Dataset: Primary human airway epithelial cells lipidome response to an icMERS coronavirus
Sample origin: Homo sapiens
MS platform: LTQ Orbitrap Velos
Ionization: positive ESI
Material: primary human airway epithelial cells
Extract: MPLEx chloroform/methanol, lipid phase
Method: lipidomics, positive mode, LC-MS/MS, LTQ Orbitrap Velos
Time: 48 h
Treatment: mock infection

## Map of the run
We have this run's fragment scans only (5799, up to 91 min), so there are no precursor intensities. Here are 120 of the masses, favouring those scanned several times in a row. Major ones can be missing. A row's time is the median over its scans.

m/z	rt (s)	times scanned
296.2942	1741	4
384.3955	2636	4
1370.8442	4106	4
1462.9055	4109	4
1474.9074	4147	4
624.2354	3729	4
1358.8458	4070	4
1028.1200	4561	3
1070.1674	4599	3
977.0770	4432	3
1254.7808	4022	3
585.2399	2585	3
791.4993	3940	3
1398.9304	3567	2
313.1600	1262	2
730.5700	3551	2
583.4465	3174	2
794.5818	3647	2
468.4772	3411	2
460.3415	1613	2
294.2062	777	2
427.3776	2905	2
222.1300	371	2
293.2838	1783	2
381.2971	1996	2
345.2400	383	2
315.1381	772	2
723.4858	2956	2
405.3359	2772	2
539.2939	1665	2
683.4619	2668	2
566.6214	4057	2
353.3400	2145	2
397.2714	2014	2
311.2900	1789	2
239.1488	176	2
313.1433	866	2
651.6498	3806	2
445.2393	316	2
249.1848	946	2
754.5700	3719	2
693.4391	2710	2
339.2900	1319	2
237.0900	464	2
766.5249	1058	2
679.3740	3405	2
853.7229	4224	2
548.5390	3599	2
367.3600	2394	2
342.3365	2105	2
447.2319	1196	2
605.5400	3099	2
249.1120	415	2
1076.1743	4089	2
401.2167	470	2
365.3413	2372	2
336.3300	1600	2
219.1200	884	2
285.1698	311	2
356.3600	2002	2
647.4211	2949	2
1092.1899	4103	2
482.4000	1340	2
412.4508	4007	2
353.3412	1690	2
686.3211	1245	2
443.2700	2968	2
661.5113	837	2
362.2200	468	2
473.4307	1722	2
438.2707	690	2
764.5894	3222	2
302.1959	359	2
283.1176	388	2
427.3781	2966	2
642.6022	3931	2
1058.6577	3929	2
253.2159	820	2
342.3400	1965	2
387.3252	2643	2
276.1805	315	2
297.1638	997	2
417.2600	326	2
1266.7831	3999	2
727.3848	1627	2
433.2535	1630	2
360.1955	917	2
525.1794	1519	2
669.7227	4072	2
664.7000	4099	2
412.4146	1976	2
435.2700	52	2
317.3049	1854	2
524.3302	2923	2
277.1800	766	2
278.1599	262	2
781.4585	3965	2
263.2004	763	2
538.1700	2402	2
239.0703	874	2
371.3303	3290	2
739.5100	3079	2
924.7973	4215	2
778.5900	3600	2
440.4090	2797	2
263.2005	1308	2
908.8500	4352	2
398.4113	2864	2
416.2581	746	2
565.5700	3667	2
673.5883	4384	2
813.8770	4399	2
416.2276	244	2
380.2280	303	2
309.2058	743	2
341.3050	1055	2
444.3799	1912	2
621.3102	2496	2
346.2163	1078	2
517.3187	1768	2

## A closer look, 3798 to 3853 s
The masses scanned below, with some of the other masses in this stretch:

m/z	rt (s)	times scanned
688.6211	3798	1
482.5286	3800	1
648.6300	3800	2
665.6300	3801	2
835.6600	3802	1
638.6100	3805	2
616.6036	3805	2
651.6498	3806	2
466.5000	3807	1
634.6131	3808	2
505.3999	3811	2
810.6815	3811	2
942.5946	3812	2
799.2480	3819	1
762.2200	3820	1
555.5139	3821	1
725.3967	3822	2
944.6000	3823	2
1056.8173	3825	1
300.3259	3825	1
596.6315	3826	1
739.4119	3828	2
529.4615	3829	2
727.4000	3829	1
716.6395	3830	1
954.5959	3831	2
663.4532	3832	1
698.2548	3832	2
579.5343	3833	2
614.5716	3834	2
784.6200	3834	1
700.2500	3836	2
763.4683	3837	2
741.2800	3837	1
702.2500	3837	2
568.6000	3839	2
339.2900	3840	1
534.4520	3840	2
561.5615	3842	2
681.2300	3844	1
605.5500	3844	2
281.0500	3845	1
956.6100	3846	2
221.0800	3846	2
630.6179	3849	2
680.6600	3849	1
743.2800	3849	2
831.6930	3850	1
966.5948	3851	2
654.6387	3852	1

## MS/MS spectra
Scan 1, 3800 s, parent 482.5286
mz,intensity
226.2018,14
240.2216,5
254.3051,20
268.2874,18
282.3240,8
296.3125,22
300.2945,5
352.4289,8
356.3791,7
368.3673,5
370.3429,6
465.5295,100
Composition C32H68NO+; not identified further. A better scan would help confirm this.

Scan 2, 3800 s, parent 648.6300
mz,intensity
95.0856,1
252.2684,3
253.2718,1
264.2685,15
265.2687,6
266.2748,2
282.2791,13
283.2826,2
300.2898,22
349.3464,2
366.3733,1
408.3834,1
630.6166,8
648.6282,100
Level 3: Cer 18:1;O2/24:1 | C42H81NO3 | [M+H]+. Double-bond positions are not determined.

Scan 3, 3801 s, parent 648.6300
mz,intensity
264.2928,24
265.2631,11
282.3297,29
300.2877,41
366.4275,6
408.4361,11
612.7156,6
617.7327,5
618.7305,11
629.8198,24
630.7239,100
Composition C42H82NO3+; not identified further. A better scan would help confirm this.

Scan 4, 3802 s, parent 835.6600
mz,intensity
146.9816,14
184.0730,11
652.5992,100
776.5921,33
Likely formula C47H93N2O6P ([M+Na]+, ion C47H93N2NaO6P+). Class: Sphingolipids.

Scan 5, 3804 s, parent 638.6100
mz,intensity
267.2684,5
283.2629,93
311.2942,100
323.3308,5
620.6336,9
Best ion formula, uncertain: C40H80NO4+. A better scan would help confirm this.

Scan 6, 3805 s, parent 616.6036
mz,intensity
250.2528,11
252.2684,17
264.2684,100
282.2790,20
Fragments: 282.2790 C18H36NO+, 264.2684 C18H34N+. The fragments point to ceramide: Cer 18:1;O2/23:1, C41H79NO3, [M+H-H2O]+. Double-bond positions are not determined.

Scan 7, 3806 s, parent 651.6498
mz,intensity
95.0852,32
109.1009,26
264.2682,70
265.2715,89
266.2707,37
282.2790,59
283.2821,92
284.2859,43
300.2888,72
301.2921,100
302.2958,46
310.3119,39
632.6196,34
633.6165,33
Fragments with one fitting formula: 109.1009 C8H13+, 95.0852 C7H11+.

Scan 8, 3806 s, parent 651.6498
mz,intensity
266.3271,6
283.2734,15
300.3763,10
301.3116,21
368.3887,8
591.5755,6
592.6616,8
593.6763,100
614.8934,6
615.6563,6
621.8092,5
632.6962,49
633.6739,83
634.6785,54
Reads as inorganic or metal-containing ion.

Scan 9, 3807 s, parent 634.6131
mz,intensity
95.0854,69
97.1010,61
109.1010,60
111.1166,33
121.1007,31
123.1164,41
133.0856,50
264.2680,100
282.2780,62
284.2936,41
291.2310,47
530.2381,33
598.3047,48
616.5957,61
Comes out with scan 6, and the two masses fit one molecule, C41H79NO3, as [M+H-H2O]+ there and [M+H]+ here. Level 3: Cer 18:1;O2/23:1 | C41H79NO3 | [M+H]+. Double-bond positions are not determined.

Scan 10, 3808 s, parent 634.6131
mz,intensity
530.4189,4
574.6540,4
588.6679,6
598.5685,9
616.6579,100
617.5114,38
Appears at about the same time as scan 6, and the two masses fit one molecule, C41H79NO3, as [M+H-H2O]+ there and [M+H]+ here. From this scan alone: Reads as inorganic or metal-containing ion.

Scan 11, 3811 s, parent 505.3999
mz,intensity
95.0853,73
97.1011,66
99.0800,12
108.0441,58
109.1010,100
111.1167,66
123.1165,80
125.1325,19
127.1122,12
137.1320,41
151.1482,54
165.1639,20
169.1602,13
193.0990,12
Formula candidates: C30H53N2O4+ 0.67. Top candidate: [M+H]+ of C30H52N2O4. Fragments with one fitting formula: 123.1165 C9H15+, 111.1167 C8H15+, 109.1010 C8H13+, 97.1011 C7H13+, 95.0853 C7H11+.

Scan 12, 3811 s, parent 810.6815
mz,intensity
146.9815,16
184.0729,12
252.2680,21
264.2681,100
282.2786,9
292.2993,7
Lipid: HexCer 18:1;O2/24:1 (C48H91NO8, [M+H]+).

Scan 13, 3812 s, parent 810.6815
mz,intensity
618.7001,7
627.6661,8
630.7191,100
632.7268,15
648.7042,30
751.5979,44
Composition C48H92NO8+; not identified further. A better scan would help confirm this. Some main peaks are unassigned, so the spectrum may be mixed.

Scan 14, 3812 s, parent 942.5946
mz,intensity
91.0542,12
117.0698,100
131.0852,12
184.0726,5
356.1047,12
Fragments with one fitting formula: 131.0852 C10H11+, 117.0698 C9H9+, 91.0542 C7H7+.

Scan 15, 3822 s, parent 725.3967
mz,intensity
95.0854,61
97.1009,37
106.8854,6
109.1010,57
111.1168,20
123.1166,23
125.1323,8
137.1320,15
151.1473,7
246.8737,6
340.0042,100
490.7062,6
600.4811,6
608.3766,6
Fragments with one fitting formula: 123.1166 C9H15+, 111.1168 C8H15+, 109.1010 C8H13+, 97.1009 C7H13+, 95.0854 C7H11+.

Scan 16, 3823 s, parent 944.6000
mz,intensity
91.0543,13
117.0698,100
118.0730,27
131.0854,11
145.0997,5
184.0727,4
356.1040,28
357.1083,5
Fragments with one fitting formula: 131.0854 C10H11+, 117.0698 C9H9+, 91.0543 C7H7+.

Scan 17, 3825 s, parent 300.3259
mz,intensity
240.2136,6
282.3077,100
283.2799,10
Best ion formula, uncertain: C19H42NO+. Some main peaks are unassigned, so the spectrum may be mixed.

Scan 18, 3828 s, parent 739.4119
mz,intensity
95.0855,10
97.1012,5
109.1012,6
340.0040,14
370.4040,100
Fragments with one fitting formula: 109.1012 C8H13+, 97.1012 C7H13+, 95.0855 C7H11+.

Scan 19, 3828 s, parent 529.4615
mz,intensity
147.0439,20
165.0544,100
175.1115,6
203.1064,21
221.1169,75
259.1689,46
Tentatively CCCCCCCCCCCCCCCCCCOC(=O)C=Cc1cc(C(C)(C)C)c(O)c(C(C)(C)C)c1 or a related isomer (C35H60O3, [M+H]+). Class: Fatty Acyls.

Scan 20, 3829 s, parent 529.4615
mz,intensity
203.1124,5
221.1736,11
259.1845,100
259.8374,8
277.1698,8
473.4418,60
Composition C35H61O3+; not identified further. A better scan would help confirm this. Some main peaks are unassigned, so the spectrum may be mixed.

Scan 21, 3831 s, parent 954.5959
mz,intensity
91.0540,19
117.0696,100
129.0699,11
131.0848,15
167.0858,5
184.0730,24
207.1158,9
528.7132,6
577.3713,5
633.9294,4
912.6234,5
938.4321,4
Fragments with one fitting formula: 131.0848 C10H11+, 129.0699 C10H9+, 117.0696 C9H9+, 91.0540 C7H7+.

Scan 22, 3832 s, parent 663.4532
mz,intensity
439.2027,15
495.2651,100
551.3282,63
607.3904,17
C42H63O4P, seen as [M+H]+. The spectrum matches Tris(2,4-di-tert-butylphenyl)phosphate, CC(C)(C)c1ccc(OP(=O)(Oc2ccc(C(C)(C)C)cc2C(C)(C)C)Oc2ccc(C(C)(C)C)cc2C(C)(C)C)c(C(C)(C)C)c1 (MSI level 2). A positional isomer or stereoisomer could give the same spectrum. (Organic acids and derivatives > Organic phosphoric acids and derivatives)

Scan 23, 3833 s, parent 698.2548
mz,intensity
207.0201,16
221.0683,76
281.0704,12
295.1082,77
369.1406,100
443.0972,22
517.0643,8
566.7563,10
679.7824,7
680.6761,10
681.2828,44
Reads as siloxane background ion. A better scan would help confirm this.

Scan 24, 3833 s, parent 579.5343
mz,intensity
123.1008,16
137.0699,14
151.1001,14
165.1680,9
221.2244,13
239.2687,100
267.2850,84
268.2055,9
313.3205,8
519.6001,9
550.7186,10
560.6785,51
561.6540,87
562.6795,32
Composition C37H71O4+; not identified further. A better scan would help confirm this.

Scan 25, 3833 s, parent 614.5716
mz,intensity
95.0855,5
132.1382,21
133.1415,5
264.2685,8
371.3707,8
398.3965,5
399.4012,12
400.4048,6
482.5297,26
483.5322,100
Precursor loses C5H8O4 to 482.5297. Fragments with one fitting formula: 132.1382 C7H18NO+.

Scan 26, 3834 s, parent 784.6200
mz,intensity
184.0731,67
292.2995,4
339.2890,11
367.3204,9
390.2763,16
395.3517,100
Likely formula C45H86NO7P ([M+H]+, ion C45H87NO7P+). Class: Glycerophospholipids.

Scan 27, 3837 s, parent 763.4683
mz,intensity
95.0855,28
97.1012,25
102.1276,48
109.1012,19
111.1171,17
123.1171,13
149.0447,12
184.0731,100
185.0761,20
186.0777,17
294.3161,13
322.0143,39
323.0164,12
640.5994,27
Fragments with one fitting formula: 111.1171 C8H15+, 109.1012 C8H13+, 102.1276 C6H16N+, 97.1012 C7H13+, 95.0855 C7H11+.

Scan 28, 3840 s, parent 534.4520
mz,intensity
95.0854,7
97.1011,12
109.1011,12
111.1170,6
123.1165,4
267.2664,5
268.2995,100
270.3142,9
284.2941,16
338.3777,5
Best ion formula, uncertain: C33H60NO4+.

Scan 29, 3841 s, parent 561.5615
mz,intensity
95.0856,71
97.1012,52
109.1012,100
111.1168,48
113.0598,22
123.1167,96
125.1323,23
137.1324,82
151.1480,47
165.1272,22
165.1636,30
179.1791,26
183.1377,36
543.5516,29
Best ion formula, uncertain: C38H73O2+.

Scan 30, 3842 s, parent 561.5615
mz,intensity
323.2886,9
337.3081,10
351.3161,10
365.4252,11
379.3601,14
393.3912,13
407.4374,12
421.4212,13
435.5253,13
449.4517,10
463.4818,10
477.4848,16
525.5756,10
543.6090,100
Best ion formula, uncertain: C38H73O2+. A better scan would help confirm this. Some main peaks are unassigned, so the spectrum may be mixed.

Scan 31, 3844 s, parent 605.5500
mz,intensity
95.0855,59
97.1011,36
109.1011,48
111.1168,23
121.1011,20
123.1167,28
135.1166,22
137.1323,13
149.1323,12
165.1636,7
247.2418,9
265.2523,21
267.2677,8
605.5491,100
Composition C39H73O4+; not identified further. Class: Glycerolipids.

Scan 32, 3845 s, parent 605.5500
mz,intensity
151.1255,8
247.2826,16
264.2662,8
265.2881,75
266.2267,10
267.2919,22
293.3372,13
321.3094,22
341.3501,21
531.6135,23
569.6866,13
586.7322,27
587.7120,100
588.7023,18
Composition C39H73O4+; not identified further. A better scan would help confirm this.

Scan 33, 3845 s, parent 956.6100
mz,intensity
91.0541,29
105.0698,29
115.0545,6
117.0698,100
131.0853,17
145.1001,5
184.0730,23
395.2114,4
Fragments with one fitting formula: 131.0853 C10H11+, 117.0698 C9H9+, 115.0545 C9H7+, 105.0698 C8H9+, 91.0541 C7H7+.

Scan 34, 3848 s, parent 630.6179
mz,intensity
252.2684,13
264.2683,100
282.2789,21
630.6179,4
[M+H-H2O]+ of Cer 18:1;O2/24:1, C42H81NO3 (rule-based lipid annotation).

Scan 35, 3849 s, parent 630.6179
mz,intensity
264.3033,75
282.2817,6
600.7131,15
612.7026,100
Reads as inorganic or metal-containing ion.

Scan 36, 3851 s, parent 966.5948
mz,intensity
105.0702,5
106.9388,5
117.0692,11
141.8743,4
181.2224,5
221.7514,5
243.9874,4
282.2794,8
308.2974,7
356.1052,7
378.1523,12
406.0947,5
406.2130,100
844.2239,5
Fragments with one fitting formula: 117.0692 C9H9+, 105.0702 C8H9+.

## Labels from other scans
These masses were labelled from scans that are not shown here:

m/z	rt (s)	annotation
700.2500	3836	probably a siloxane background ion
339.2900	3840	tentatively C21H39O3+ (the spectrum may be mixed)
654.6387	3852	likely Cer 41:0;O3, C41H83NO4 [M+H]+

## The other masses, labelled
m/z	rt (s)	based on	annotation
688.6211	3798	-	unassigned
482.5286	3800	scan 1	probably C32H68NO+
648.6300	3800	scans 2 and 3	Cer 18:1;O2/24:1, C42H81NO3 [M+H]+
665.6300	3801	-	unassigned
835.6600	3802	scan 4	probably C47H93N2O6P [M+Na]+
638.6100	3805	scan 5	tentatively C40H80NO4+
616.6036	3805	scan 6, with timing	probably [M+H-H2O]+ of the molecule that gives 634.6131 (Cer 18:1;O2/23:1)
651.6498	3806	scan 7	unassigned
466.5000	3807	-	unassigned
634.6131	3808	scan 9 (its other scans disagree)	Cer 18:1;O2/23:1, C41H79NO3 [M+H]+
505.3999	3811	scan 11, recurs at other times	unassigned (perhaps background, or a peak's tail)
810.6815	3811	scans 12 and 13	HexCer 18:1;O2/24:1, C48H91NO8 [M+H]+
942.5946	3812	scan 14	unassigned
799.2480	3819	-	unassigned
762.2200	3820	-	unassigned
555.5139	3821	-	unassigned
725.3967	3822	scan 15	unassigned
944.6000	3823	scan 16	unassigned
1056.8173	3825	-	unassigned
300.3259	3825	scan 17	tentatively C19H42NO+ (the spectrum may be mixed)
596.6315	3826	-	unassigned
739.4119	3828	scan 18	unassigned
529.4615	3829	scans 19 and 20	tentatively CCCCCCCCCCCCCCCCCCOC(=O)C=Cc1cc(C(C)(C)C)c(O)c(C(C)(C)C)c1 or an isomer, C35H60O3 [M+H]+, usually a lab contaminant
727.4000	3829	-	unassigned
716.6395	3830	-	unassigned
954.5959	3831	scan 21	unassigned
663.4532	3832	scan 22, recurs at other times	putatively Tris(2,4-di-tert-butylphenyl)phosphate, C42H63O4P [M+H]+, usually a lab contaminant (perhaps background, or a peak's tail)
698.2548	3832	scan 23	probably a siloxane background ion
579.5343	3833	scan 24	probably C37H71O4+
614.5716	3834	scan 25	unassigned
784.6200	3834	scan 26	probably C45H86NO7P [M+H]+
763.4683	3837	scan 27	unassigned
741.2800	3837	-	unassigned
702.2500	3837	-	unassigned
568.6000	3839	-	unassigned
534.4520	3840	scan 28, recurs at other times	tentatively C33H60NO4+ (perhaps background, or a peak's tail)
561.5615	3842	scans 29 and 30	tentatively C38H73O2+
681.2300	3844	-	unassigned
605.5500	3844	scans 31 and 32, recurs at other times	C39H73O4+ (perhaps background, or a peak's tail)
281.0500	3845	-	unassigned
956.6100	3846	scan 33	unassigned
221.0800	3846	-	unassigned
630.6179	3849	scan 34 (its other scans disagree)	Cer 18:1;O2/24:1, C42H81NO3 [M+H-H2O]+
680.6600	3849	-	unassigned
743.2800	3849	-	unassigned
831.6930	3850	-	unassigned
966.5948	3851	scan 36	unassigned

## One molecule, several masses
- At 3808 s, 2 masses probably come from one molecule, Cer 18:1;O2/23:1 (C41H79NO3): 634.6131 [M+H]+ and 616.6036 [M+H-H2O]+.